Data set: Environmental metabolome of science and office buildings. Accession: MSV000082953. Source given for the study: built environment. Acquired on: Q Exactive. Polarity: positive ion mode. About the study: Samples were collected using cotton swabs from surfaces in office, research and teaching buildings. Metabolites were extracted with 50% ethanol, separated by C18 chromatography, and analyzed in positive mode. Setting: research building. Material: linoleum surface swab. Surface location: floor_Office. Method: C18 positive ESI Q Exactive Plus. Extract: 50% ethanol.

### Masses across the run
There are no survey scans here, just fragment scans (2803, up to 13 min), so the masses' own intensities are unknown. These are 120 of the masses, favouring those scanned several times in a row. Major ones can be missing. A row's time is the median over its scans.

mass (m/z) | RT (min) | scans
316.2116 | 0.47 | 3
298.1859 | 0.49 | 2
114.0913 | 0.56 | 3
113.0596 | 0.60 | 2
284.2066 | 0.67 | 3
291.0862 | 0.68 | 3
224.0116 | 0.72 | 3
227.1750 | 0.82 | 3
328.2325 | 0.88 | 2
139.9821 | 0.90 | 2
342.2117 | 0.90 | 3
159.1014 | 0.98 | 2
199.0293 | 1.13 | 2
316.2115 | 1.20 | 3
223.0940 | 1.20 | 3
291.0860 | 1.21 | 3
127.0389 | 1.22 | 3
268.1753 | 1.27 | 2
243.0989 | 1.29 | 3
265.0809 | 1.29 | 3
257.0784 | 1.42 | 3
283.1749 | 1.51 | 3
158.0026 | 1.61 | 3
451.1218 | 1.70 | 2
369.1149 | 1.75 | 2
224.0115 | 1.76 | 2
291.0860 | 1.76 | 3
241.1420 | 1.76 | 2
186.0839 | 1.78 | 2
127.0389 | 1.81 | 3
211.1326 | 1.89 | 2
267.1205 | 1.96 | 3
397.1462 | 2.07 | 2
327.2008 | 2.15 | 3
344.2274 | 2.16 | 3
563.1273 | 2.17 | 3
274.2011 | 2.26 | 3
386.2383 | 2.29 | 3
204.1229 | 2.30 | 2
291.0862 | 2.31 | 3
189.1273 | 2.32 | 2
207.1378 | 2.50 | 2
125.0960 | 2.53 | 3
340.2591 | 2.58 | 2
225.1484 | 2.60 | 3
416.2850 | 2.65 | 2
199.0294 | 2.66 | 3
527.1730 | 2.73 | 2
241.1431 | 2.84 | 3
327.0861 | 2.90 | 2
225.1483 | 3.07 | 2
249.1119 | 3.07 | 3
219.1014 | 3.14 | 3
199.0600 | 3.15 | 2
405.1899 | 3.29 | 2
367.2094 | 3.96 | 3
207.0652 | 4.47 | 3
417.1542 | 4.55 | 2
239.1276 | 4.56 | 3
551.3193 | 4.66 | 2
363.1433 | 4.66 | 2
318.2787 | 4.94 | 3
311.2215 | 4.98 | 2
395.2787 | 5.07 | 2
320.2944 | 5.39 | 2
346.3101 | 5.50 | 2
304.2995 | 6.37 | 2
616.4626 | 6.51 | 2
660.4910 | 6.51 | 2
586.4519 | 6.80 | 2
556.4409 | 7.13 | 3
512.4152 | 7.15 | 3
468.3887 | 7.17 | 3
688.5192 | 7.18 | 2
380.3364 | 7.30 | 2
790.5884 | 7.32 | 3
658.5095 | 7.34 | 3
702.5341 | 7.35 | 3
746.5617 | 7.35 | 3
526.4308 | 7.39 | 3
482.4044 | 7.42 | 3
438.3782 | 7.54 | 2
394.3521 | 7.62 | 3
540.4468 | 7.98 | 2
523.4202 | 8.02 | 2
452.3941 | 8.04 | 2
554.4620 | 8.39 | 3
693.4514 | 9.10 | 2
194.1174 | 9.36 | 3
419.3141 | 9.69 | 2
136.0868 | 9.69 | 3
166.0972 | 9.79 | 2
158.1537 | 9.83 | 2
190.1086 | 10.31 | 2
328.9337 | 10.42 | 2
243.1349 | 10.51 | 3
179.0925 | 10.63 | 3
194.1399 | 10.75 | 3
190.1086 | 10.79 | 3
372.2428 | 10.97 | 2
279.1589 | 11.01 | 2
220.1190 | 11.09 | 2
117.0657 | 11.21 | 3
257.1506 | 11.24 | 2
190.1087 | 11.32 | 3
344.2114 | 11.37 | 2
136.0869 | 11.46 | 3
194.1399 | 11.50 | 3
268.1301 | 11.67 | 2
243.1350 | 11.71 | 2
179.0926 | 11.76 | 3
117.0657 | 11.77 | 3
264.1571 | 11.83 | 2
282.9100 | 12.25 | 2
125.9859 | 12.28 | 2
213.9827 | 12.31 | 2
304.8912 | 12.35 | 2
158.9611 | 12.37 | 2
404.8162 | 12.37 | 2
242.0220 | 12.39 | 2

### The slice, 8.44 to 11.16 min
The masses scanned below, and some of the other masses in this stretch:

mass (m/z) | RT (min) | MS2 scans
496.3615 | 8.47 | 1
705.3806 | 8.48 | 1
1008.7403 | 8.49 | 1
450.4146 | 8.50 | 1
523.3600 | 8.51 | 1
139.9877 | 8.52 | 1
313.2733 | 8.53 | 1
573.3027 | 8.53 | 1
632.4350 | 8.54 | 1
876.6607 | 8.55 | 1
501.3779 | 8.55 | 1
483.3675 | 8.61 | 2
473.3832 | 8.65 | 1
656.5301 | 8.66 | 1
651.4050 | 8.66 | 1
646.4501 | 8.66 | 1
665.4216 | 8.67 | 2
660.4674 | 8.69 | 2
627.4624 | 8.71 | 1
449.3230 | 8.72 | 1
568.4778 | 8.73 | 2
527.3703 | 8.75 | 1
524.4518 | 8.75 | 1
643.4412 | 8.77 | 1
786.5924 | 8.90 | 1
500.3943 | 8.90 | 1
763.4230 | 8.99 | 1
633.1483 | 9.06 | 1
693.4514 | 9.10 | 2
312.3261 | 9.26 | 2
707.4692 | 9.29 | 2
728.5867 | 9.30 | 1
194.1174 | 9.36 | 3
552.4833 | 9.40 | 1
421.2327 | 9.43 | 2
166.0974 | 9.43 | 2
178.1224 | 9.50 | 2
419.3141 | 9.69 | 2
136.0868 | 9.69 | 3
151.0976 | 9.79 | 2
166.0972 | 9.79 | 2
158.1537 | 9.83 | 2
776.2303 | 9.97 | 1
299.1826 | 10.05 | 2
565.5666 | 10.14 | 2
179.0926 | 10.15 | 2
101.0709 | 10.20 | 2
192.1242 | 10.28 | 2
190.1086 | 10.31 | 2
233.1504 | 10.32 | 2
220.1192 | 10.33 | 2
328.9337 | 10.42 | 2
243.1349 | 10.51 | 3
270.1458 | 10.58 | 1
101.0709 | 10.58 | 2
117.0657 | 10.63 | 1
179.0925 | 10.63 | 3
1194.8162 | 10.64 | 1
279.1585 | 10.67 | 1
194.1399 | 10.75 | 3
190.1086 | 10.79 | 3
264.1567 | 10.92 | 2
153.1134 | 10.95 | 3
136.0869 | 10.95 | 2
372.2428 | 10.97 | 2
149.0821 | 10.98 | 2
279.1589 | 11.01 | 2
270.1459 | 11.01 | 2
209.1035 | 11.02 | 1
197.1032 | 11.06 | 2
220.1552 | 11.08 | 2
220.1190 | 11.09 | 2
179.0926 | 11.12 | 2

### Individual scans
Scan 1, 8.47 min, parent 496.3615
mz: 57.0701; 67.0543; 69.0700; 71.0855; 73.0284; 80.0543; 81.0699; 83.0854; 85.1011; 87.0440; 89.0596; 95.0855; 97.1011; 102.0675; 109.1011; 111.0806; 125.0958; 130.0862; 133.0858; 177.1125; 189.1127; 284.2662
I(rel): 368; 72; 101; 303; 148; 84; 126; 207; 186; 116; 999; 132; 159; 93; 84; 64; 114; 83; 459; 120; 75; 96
By mass alone: 133.0858 C6H13O3+, 130.0862 C6H12NO2+, 125.0958 C8H13O+, 111.0806 C7H11O+, 109.1011 C8H13+, 97.1011 C7H13+, 95.0855 C7H11+, 89.0596 C4H9O2+, 87.0440 C4H7O2+, 85.1011 C6H13+, 83.0854 C6H11+, 81.0699 C6H9+, 73.0284 C3H5O2+, 71.0855 C5H11+, 69.0700 C5H9+, 67.0543 C5H7+, 57.0701 C4H9+. Possible markers: 133.0858 (polyethylene glycol unit), 89.0596 (polyethylene glycol unit). Tentative formulas, best first: C28H50NO6+ 0.27. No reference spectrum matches.

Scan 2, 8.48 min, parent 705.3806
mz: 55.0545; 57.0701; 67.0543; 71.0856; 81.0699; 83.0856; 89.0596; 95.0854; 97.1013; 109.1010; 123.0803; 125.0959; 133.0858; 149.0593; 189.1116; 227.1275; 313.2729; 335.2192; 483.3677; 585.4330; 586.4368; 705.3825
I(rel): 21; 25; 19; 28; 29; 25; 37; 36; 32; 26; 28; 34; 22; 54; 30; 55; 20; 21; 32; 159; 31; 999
By mass alone: 133.0858 C6H13O3+, 125.0959 C8H13O+, 123.0803 C8H11O+, 109.1010 C8H13+, 97.1013 C7H13+, 95.0854 C7H11+, 89.0596 C4H9O2+, 83.0856 C6H11+, 81.0699 C6H9+, 71.0856 C5H11+, 67.0543 C5H7+, 57.0701 C4H9+, 55.0545 C4H7+. Possible markers: 89.0596 (polyethylene glycol unit). Formula: undetermined. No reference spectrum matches.

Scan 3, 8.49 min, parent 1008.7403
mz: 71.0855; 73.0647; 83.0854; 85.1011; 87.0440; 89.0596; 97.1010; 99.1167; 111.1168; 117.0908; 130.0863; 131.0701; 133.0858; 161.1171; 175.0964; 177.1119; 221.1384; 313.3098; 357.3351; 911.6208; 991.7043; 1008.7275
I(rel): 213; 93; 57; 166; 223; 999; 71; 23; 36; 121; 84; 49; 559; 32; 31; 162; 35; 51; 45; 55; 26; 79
[M+NH4]+ of C50H102O18; a weak lead is CCCCCCCCCCCCCCCCOCCOCCOCCOCCOCCOCCOCCOCCOCCOCCOCCOCCOCCOCCOCCOCCOCCO or something close to it.
Fragment ions: 1008.7275 precursor; 357.3351 C22H45O3+; 313.3098 C20H41O2+; 177.1119 C8H17O4+; 133.0858 C6H13O3+; 131.0701 C6H11O3+; 117.0908 C6H13O2+; 97.1010 C7H13+; 89.0596 C4H9O2+; 87.0440 C4H7O2+; 85.1011 C6H13+; 83.0854 C6H11+; 73.0647 C4H9O+; 71.0855 C5H11+

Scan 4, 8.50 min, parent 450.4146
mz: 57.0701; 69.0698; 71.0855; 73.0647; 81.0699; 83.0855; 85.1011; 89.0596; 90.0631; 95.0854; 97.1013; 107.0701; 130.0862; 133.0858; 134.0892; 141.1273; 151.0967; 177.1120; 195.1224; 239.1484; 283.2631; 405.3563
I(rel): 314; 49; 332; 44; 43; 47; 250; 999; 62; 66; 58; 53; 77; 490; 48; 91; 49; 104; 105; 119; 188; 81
[M+NH4]+ of C25H52O5; a weak lead is 2-[2-[2-(2-heptadecoxyethoxy)ethoxy]ethoxy]ethanol, CCCCCCCCCCCCCCCCCOCCOCCOCCOCCO or something close to it.
Fragment ions: 405.3563 C23H49O5+ (loss of C2H7N); 195.1224 C8H19O5+; 151.0967 C6H15O4+; 141.1273 C9H17O+; 107.0701 C4H11O3+; 97.1013 C7H13+; 95.0854 C7H11+; 85.1011 C6H13+; 83.0855 C6H11+; 81.0699 C6H9+; 73.0647 C4H9O+; 71.0855 C5H11+; 69.0698 C5H9+; 57.0701 C4H9+

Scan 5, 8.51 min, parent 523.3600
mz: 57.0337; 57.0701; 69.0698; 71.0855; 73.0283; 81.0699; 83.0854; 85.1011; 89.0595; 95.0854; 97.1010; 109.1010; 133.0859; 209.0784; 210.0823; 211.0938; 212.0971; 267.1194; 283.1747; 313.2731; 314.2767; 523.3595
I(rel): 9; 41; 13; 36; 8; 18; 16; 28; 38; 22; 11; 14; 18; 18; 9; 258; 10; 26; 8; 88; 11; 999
Best ion formula, uncertain: C28H52NaO7+.
Fragment ions: 523.3595 precursor; 313.2731 C19H37O3+; 267.1194 C12H20NaO5+; 211.0938 C9H16NaO4+; 209.0784 C9H14NaO4+; 109.1010 C8H13+; 97.1010 C7H13+; 95.0854 C7H11+; 85.1011 C6H13+; 83.0854 C6H11+; 81.0699 C6H9+; 71.0855 C5H11+; 69.0698 C5H9+; 57.0701 C4H9+

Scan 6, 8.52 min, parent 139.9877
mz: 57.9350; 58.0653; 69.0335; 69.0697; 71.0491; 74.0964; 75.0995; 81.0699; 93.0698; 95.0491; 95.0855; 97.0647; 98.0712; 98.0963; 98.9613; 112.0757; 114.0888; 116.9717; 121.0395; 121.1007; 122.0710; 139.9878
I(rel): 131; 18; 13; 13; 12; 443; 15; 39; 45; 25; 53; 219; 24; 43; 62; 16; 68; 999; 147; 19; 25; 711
Reads as inorganic or metal-containing ion. This scan alone may not settle the call.

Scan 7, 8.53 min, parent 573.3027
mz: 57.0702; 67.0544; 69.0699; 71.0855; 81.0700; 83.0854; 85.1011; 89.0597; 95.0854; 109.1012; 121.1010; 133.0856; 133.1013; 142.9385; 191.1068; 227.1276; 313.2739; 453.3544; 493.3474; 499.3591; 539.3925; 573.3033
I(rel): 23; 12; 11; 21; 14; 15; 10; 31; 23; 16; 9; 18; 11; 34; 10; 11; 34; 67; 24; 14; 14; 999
Losses from the precursor: SO3 to 493.3474. By mass alone: 133.1013 C10H13+, 133.0856 C6H13O3+, 121.1010 C9H13+, 109.1012 C8H13+, 95.0854 C7H11+, 89.0597 C4H9O2+, 85.1011 C6H13+, 83.0854 C6H11+, 81.0700 C6H9+, 71.0855 C5H11+, 69.0699 C5H9+, 67.0544 C5H7+, 57.0702 C4H9+. Possible markers: 133.0856 (polyethylene glycol unit), 89.0597 (polyethylene glycol unit). Formula: undetermined. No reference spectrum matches.

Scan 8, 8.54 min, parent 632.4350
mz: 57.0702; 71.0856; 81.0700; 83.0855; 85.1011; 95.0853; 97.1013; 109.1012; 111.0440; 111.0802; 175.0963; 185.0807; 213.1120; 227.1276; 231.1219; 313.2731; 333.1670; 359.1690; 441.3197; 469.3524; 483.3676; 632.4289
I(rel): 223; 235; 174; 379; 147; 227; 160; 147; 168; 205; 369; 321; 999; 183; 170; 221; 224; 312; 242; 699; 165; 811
By mass alone: 111.0802 C7H11O+, 111.0440 C6H7O2+, 109.1012 C8H13+, 97.1013 C7H13+, 95.0853 C7H11+, 85.1011 C6H13+, 83.0855 C6H11+, 81.0700 C6H9+, 71.0856 C5H11+, 57.0702 C4H9+. Tentative formulas, best first: C33H62NO10+ 0.37. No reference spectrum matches.

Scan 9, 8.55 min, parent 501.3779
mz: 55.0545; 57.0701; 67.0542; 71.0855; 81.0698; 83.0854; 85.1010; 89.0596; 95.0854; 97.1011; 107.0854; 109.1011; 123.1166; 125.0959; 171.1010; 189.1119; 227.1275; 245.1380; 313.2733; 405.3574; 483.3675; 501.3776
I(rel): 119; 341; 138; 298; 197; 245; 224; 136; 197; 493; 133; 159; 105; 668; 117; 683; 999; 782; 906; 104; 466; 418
Best ion formula, uncertain: C28H53O7+.
Fragment ions: 501.3776 precursor; 483.3675 C28H51O6+ (loss of H2O); 405.3574 C23H49O5+ (loss of C5H4O2); 313.2733 C19H37O3+ (loss of C9H16O4); 245.1380 C12H21O5+; 227.1275 C12H19O4+; 189.1119 C9H17O4+; 171.1010 C9H15O3+; 125.0959 C8H13O+; 123.1166 C9H15+; 109.1011 C8H13+; 107.0854 C8H11+; 97.1011 C7H13+; 95.0854 C7H11+; 85.1010 C6H13+; 83.0854 C6H11+; 81.0698 C6H9+; 71.0855 C5H11+; 67.0542 C5H7+; 57.0701 C4H9+; 55.0545 C4H7+

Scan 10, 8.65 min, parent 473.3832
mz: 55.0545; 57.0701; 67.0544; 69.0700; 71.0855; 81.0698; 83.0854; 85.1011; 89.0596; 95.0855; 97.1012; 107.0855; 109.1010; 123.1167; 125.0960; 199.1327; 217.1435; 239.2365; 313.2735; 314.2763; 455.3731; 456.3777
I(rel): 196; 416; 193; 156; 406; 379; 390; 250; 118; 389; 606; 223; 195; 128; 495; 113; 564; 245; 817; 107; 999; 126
Best ion formula, uncertain: C27H53O6+.
Fragment ions: 455.3731 C27H51O5+ (loss of H2O); 313.2735 C19H37O3+ (loss of C8H16O3); 239.2365 C16H31O+; 217.1435 C11H21O4+; 199.1327 C11H19O3+; 125.0960 C8H13O+; 123.1167 C9H15+; 109.1010 C8H13+; 107.0855 C8H11+; 97.1012 C7H13+; 95.0855 C7H11+; 85.1011 C6H13+; 83.0854 C6H11+; 81.0698 C6H9+; 71.0855 C5H11+; 69.0700 C5H9+; 67.0544 C5H7+; 57.0701 C4H9+; 55.0545 C4H7+

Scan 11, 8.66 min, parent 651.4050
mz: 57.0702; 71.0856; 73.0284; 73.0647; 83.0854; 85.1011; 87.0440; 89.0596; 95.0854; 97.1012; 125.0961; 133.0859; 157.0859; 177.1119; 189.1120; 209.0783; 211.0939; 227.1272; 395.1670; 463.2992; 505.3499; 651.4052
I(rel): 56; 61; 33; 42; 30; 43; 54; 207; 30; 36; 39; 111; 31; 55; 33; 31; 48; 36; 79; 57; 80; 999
Best ion formula, uncertain: C34H60NaO10+.
Fragment ions: 651.4052 precursor; 505.3499 C28H50NaO6+ (loss of C6H10O4); 395.1670 C18H28NaO8+; 227.1272 C12H19O4+; 211.0939 C9H16NaO4+; 209.0783 C9H14NaO4+; 189.1120 C9H17O4+; 157.0859 C8H13O3+; 125.0961 C8H13O+; 97.1012 C7H13+; 95.0854 C7H11+; 87.0440 C4H7O2+; 85.1011 C6H13+; 83.0854 C6H11+; 73.0647 C4H9O+; 73.0284 C3H5O2+; 71.0856 C5H11+; 57.0702 C4H9+

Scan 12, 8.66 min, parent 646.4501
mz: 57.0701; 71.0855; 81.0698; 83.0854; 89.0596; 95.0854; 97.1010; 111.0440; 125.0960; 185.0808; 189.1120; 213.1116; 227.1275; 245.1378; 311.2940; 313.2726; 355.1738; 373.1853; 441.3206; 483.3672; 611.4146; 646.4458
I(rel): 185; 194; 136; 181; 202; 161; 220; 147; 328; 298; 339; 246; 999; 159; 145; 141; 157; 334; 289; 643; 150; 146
Best ion formula, uncertain: C34H64NO10+.
Fragment ions: 646.4458 precursor; 611.4146 C34H59O9+ (loss of H2O + NH3); 483.3672 C28H51O6+ (loss of C6H13NO4); 441.3206 C25H45O6+; 373.1853 C18H29O8+; 355.1738 C18H27O7+; 313.2726 C19H37O3+; 311.2940 C20H39O2+; 245.1378 C12H21O5+; 227.1275 C12H19O4+; 213.1116 C11H17O4+; 189.1120 C9H17O4+; 185.0808 C9H13O4+; 125.0960 C8H13O+; 111.0440 C6H7O2+; 97.1010 C7H13+; 95.0854 C7H11+; 83.0854 C6H11+; 81.0698 C6H9+; 71.0855 C5H11+; 57.0701 C4H9+

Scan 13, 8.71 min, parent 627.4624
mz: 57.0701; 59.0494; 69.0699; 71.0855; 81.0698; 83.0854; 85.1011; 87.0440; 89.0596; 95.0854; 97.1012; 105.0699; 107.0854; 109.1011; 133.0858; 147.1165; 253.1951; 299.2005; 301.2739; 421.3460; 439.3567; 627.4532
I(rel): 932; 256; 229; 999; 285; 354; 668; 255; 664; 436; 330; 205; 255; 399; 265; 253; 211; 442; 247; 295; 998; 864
By mass alone: 147.1165 C11H15+, 133.0858 C6H13O3+, 109.1011 C8H13+, 107.0854 C8H11+, 105.0699 C8H9+, 97.1012 C7H13+, 95.0854 C7H11+, 89.0596 C4H9O2+, 87.0440 C4H7O2+, 85.1011 C6H13+, 83.0854 C6H11+, 81.0698 C6H9+, 71.0855 C5H11+, 69.0699 C5H9+, 59.0494 C3H7O+, 57.0701 C4H9+. Possible markers: 133.0858 (polyethylene glycol unit), 89.0596 (polyethylene glycol unit). Formula: undetermined. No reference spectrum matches.

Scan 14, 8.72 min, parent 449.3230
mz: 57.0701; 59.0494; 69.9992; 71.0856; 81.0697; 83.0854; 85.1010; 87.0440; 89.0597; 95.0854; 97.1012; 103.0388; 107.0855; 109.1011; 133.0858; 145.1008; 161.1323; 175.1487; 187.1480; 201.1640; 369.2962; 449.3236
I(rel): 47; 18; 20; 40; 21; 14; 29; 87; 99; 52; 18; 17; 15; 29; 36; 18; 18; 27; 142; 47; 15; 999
Best ion formula, uncertain: C25H46NaO5+. This scan alone may not settle the call.
Fragment ions: 449.3236 precursor; 369.2962 C20H42NaO4+ (loss of C5H4O); 201.1640 C15H21+; 187.1480 C14H19+; 175.1487 C13H19+; 161.1323 C12H17+; 145.1008 C11H13+; 109.1011 C8H13+; 107.0855 C8H11+; 103.0388 C4H7O3+; 97.1012 C7H13+; 95.0854 C7H11+; 87.0440 C4H7O2+; 85.1010 C6H13+; 83.0854 C6H11+; 81.0697 C6H9+; 71.0856 C5H11+; 59.0494 C3H7O+; 57.0701 C4H9+

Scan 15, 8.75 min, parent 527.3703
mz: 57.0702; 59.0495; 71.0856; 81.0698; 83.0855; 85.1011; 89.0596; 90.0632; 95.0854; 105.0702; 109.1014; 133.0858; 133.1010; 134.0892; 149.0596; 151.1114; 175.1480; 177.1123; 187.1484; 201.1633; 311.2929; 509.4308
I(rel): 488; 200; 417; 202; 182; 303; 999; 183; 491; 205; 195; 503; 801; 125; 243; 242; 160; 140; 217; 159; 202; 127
Best ion formula, uncertain: C33H51O5+. This scan alone may not settle the call.
Fragment ions: 201.1633 C15H21+; 187.1484 C14H19+; 175.1480 C13H19+; 151.1114 C10H15O+; 149.0596 C9H9O2+; 133.1010 C10H13+; 109.1014 C8H13+; 105.0702 C8H9+; 95.0854 C7H11+; 85.1011 C6H13+; 83.0855 C6H11+; 81.0698 C6H9+; 71.0856 C5H11+; 59.0495 C3H7O+; 57.0702 C4H9+

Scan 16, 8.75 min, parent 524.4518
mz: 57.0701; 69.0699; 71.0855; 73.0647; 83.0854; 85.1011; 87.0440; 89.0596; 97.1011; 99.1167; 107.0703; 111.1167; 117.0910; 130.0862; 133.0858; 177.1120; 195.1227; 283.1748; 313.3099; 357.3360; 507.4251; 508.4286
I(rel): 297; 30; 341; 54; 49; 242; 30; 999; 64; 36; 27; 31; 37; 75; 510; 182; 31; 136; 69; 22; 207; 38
[M+NH4]+ of C28H58O7; a weak lead is CCCCCCCCCCCCCCCCOCCOCCOCCOCCOCCOCCO or something close to it. Class: Organooxygen compounds.
Fragment ions: 507.4251 C28H59O7+ (loss of NH3); 283.1748 C12H27O7+; 97.1011 C7H13+; 85.1011 C6H13+; 83.0854 C6H11+; 73.0647 C4H9O+; 71.0855 C5H11+; 57.0701 C4H9+

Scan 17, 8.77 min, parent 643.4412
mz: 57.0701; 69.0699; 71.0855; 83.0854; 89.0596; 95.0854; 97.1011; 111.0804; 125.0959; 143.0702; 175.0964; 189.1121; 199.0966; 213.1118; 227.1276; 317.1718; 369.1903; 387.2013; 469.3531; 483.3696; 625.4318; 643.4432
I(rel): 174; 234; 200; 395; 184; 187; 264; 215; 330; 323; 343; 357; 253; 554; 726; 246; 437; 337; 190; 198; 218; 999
Best ion formula, uncertain: C35H63O10+.
Fragment ions: 643.4432 precursor; 625.4318 C35H61O9+ (loss of H2O); 469.3531 C27H49O6+ (loss of C8H14O4); 387.2013 C19H31O8+; 369.1903 C19H29O7+; 227.1276 C12H19O4+; 213.1118 C11H17O4+; 199.0966 C10H15O4+; 189.1121 C9H17O4+; 175.0964 C8H15O4+; 143.0702 C7H11O3+; 125.0959 C8H13O+; 111.0804 C7H11O+; 97.1011 C7H13+; 95.0854 C7H11+; 83.0854 C6H11+; 71.0855 C5H11+; 69.0699 C5H9+; 57.0701 C4H9+

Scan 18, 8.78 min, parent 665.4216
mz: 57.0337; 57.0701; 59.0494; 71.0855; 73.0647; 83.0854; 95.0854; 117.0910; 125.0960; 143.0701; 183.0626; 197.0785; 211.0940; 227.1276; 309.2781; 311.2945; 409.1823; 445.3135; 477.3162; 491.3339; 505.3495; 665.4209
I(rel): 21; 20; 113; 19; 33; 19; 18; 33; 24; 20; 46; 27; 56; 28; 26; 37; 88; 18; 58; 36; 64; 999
Best ion formula, uncertain: C35H62NaO10+.
Fragment ions: 665.4209 precursor; 505.3495 C28H50NaO6+ (loss of C7H12O4); 491.3339 C27H48NaO6+ (loss of C8H14O4); 445.3135 C22H46NaO7+; 409.1823 C19H30NaO8+; 311.2945 C20H39O2+; 309.2781 C20H37O2+; 227.1276 C12H19O4+; 211.0940 C9H16NaO4+; 197.0785 C8H14NaO4+; 183.0626 C7H12NaO4+; 143.0701 C7H11O3+; 125.0960 C8H13O+; 117.0910 C6H13O2+; 95.0854 C7H11+; 83.0854 C6H11+; 73.0647 C4H9O+; 71.0855 C5H11+; 59.0494 C3H7O+; 57.0701 C4H9+; 57.0337 C3H5O+

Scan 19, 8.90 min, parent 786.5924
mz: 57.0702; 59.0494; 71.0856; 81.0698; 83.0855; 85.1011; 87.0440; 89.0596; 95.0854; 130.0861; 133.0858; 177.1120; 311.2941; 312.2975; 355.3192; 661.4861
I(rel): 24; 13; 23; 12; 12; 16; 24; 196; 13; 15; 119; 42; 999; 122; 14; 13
[M+NH4]+ of C40H80O13; a weak lead is CCCCCCCCCCCCCCCCCC(=O)OCCOCCOCCOCCOCCOCCOCCOCCOCCOCCOCCO or something close to it. Class: Fatty Acyls.
Fragment ions: 311.2941 C20H39O2+; 177.1120 C8H17O4+; 133.0858 C6H13O3+; 89.0596 C4H9O2+

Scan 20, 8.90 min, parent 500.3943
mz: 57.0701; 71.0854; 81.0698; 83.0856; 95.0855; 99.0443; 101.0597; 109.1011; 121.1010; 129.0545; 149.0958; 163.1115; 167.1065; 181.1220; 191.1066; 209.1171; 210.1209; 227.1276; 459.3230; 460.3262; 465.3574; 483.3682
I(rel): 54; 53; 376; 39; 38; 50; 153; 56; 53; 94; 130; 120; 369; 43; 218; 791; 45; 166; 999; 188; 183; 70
C28H54NO6+; most likely C28H50O6 as [M+NH4]+. No structure assigned.
Fragment ions: 483.3682 C28H51O6+ (loss of NH3); 465.3574 C28H49O5+ (loss of H2O + NH3); 227.1276 C12H19O4+; 209.1171 C12H17O3+; 191.1066 C12H15O2+; 181.1220 C11H17O2+; 167.1065 C10H15O2+; 163.1115 C11H15O+; 149.0958 C10H13O+; 129.0545 C6H9O3+; 121.1010 C9H13+; 109.1011 C8H13+; 101.0597 C5H9O2+; 99.0443 C5H7O2+; 81.0698 C6H9+; 71.0854 C5H11+; 57.0701 C4H9+

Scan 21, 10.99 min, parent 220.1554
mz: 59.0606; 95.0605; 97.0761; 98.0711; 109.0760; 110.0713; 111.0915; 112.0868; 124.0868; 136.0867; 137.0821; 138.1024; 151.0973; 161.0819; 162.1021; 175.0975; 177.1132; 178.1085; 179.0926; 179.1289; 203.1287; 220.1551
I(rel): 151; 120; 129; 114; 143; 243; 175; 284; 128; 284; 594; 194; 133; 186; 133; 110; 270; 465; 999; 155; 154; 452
Best ion formula, uncertain: C11H18N5+.
Fragment ions: 220.1551 precursor; 203.1287 C11H15N4+ (loss of NH3); 179.1289 C9H15N4+ (loss of C2H3N); 178.1085 C8H12N5+ (loss of C3H6); 175.0975 C9H11N4+ (loss of C2H7N); 162.1021 C9H12N3+ (loss of C2H6N2); 161.0819 C8H9N4+ (loss of C3H9N); 151.0973 C7H11N4+ (loss of C4H7N); 138.1024 C7H12N3+ (loss of C4H6N2); 137.0821 C6H9N4+ (loss of C5H9N); 136.0867 C7H10N3+ (loss of C4H8N2); 124.0868 C6H10N3+ (loss of C5H8N2); 112.0868 C5H10N3+ (loss of C6H8N2); 111.0915 C6H11N2+ (loss of C5H7N3); 110.0713 C5H8N3+ (loss of C6H10N2); 109.0760 C6H9N2+ (loss of C5H9N3); 98.0711 C4H8N3+ (loss of C7H10N2); 97.0761 C5H9N2+ (loss of C6H9N3); 95.0605 C5H7N2+ (loss of C6H11N3); 59.0606 C2H7N2+ (loss of C9H11N3)

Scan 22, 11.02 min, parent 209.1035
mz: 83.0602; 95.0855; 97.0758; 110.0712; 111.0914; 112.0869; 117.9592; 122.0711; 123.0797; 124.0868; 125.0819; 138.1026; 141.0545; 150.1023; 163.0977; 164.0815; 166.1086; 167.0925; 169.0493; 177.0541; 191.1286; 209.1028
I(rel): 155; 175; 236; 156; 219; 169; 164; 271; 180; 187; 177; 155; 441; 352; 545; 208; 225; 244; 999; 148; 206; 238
C9H13N4O2+; most likely C9H12N4O2 as [M+H]+. No structure assigned. This scan alone may not settle the call.
Fragment ions: 209.1028 precursor; 167.0925 C7H11N4O+ (loss of C2H2O); 164.0815 C8H10N3O+ (loss of CH3NO); 163.0977 C8H11N4+ (loss of CH2O2); 150.1023 C8H12N3+ (loss of CHNO2); 138.1026 C7H12N3+ (loss of C2HNO2); 125.0819 C5H9N4+ (loss of C4H4O2); 124.0868 C6H10N3+ (loss of C3H3NO2); 122.0711 C6H8N3+ (loss of C3H5NO2); 112.0869 C5H10N3+ (loss of C4H3NO2); 111.0914 C6H11N2+ (loss of C3H2N2O2); 110.0712 C5H8N3+ (loss of C4H5NO2); 97.0758 C5H9N2+ (loss of C4H4N2O2); 95.0855 C7H11+ (loss of C2H2N4O2); 83.0602 C4H7N2+ (loss of C5H6N2O2)

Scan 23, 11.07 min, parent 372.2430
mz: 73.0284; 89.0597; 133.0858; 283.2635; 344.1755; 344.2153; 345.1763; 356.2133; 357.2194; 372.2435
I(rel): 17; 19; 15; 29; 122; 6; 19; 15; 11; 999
Best ion formula, uncertain: C25H30N3+.

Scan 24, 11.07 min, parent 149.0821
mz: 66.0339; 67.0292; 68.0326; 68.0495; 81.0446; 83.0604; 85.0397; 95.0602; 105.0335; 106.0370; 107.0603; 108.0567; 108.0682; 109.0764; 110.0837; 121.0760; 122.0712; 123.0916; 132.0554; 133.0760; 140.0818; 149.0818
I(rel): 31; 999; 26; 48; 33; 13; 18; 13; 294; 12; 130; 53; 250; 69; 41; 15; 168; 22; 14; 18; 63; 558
C7H9N4+; most likely C7H8N4 as [M+H]+. No structure assigned.
Fragment ions: 149.0818 precursor; 122.0712 C6H8N3+ (loss of HCN); 109.0764 C6H9N2+ (loss of CN2); 108.0682 C6H8N2+•; 107.0603 C6H7N2+ (loss of CH2N2); 68.0495 C4H6N+ (loss of C3H3N3); 67.0292 C3H3N2+ (loss of C4H6N2)
Ranked candidates for C7H8N4 [M+H]+: (4,6-Dimethylpyrimidin-2-yl)cyanamide, Cc1cc(C)nc(NC#N)n1: 9%; (2,6-dimethylpyrimidin-4-yl)cyanamide, Cc1cc(NC#N)nc(C)n1: 9%; 5,7-dimethyl-[1,2,4]triazolo[1,5-a]pyrimidine, Cc1cc(C)n2ncnc2n1: 6%; other: 76%

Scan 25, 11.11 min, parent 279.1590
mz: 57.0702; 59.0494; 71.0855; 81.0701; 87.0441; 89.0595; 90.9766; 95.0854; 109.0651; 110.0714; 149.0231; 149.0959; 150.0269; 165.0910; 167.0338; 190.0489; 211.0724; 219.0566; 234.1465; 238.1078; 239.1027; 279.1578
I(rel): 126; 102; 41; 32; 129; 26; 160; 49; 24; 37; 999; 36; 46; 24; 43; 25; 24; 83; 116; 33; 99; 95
C16H23O4+; most likely C16H22O4 as [M+H]+. No structure assigned. Class: Benzene and substituted derivatives.
Fragment ions: 279.1578 precursor; 167.0338 C8H7O4+ (loss of C8H16); 149.0231 C8H5O3+ (loss of C8H18O); 95.0854 C7H11+ (loss of C9H12O4); 87.0441 C4H7O2+ (loss of C12H16O2); 71.0855 C5H11+; 59.0494 C3H7O+; 57.0702 C4H9+
Ranked candidates for C16H22O4 [M+H]+: Dibutyl phthalate, CCCCOC(=O)c1ccccc1C(=O)OCCCC: 20%; MEHP, CCCCC(CC)COC(=O)c1ccccc1C(=O)O: 11%; Diisobutyl phthalate, CC(C)COC(=O)c1ccccc1C(=O)OCC(C)C: 10%; Octyl hydrogen phthalate, CCCCCCCCOC(=O)c1ccccc1C(=O)O: 4%; other: 55%

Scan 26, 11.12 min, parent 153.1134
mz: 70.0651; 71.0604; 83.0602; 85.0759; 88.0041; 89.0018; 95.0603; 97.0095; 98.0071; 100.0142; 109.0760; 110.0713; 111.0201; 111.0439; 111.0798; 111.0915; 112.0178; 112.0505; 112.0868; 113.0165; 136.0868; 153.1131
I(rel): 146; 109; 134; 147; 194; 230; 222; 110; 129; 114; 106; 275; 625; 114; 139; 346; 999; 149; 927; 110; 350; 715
Ion formula C7H13N4+; adduct and structure open. This scan alone may not settle the call.
Fragment ions: 153.1131 precursor; 136.0868 C7H10N3+ (loss of NH3); 112.0868 C5H10N3+ (loss of C2H3N); 111.0915 C6H11N2+ (loss of CH2N2); 110.0713 C5H8N3+ (loss of C2H5N); 109.0760 C6H9N2+ (loss of CH4N2); 95.0603 C5H7N2+ (loss of C2H6N2); 85.0759 C4H9N2+ (loss of C3H4N2); 83.0602 C4H7N2+ (loss of C3H6N2); 71.0604 C3H7N2+ (loss of C4H6N2); 70.0651 C4H8N+ (loss of C3H5N3)

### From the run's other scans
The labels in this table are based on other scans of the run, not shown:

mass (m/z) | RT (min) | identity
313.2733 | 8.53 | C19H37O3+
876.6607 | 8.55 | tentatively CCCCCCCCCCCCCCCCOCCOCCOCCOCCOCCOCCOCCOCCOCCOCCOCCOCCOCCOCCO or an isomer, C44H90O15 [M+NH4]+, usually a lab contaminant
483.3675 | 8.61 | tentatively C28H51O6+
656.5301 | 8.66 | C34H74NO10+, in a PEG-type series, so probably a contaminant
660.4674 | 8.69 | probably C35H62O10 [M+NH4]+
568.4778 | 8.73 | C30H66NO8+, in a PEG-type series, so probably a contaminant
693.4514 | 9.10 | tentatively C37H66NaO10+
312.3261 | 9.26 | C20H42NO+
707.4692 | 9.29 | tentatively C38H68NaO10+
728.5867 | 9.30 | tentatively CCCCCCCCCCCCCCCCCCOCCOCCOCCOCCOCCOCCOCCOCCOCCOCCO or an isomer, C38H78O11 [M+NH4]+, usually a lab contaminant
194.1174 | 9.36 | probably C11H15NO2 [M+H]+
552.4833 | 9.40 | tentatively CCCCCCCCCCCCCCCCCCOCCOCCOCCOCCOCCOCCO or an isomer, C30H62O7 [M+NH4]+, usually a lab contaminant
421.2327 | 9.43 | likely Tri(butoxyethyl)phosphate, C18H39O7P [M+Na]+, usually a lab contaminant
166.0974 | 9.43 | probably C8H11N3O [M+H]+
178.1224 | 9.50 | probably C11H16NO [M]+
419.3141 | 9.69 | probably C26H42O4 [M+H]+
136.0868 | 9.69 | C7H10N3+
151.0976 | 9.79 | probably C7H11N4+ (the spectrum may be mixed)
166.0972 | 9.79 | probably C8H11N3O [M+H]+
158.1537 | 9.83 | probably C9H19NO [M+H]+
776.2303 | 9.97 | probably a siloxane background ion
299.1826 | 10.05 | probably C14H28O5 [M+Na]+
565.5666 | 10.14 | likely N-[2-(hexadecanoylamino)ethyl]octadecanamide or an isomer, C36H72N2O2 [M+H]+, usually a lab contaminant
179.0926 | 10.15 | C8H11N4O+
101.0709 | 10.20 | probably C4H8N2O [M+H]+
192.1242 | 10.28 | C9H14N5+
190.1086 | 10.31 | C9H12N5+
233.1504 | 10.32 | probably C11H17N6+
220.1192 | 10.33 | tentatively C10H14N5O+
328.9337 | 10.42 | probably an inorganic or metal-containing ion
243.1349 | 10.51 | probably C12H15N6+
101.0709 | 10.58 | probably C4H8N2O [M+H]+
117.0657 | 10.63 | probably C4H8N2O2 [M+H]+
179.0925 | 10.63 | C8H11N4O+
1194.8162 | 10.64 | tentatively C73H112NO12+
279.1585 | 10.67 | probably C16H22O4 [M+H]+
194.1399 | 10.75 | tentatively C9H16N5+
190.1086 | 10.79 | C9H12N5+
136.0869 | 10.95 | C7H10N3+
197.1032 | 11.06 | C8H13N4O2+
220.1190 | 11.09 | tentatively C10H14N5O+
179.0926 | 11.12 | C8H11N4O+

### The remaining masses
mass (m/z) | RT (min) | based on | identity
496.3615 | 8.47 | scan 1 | unassigned
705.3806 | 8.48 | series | likely an ethoxylated polymer, in a series 44.026 Da apart in neutral mass
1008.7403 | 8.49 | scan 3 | tentatively CCCCCCCCCCCCCCCCOCCOCCOCCOCCOCCOCCOCCOCCOCCOCCOCCOCCOCCOCCOCCOCCOCCO or an isomer, C50H102O18 [M+NH4]+, usually a lab contaminant
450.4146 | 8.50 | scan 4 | tentatively 2-[2-[2-(2-heptadecoxyethoxy)ethoxy]ethoxy]ethanol or an isomer, C25H52O5 [M+NH4]+, usually a lab contaminant
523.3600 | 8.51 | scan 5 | tentatively C28H52NaO7+
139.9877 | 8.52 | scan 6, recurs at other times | probably an inorganic or metal-containing ion (perhaps background, or a peak's tail)
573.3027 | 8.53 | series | likely an ethoxylated polymer, in a series 44.026 Da apart in neutral mass
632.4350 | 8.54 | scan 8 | unassigned
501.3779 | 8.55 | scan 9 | tentatively C28H53O7+
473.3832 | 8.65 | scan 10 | tentatively C27H53O6+
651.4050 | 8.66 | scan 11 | tentatively C34H60NaO10+
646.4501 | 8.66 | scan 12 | tentatively C34H64NO10+
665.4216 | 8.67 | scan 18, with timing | probably [M+Na]+ of the molecule that gives 660.4674 (C35H62O10)
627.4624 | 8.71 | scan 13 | unassigned
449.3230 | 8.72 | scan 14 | tentatively C25H46NaO5+
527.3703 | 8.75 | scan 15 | tentatively C33H51O5+
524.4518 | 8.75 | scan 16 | tentatively CCCCCCCCCCCCCCCCOCCOCCOCCOCCOCCOCCO or an isomer, C28H58O7 [M+NH4]+, usually a lab contaminant
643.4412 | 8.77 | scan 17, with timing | probably [M+H]+ of the molecule that gives 660.4674 (C35H62O10)
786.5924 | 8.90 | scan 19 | tentatively CCCCCCCCCCCCCCCCCC(=O)OCCOCCOCCOCCOCCOCCOCCOCCOCCOCCOCCO or an isomer, C40H80O13 [M+NH4]+, usually a lab contaminant
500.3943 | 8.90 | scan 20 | probably C28H50O6 [M+NH4]+
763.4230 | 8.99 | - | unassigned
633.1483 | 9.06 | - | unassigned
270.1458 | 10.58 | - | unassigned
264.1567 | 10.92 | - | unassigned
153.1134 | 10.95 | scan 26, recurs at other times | probably C7H13N4+ (perhaps background, or a peak's tail)
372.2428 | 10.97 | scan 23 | tentatively C25H30N3+
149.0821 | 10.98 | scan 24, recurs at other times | probably C7H8N4 [M+H]+ (perhaps background, or a peak's tail)
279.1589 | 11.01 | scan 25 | probably C16H22O4 [M+H]+
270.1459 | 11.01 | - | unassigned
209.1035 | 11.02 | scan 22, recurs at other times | probably C9H12N4O2 [M+H]+ (perhaps background, or a peak's tail)
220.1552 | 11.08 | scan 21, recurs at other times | tentatively C11H18N5+ (perhaps background, or a peak's tail)

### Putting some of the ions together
- At 8.69 min, 3 masses probably come from one molecule, C35H62O10: 660.4674 [M+NH4]+, 643.4412 [M+H]+ and 665.4216 [M+Na]+.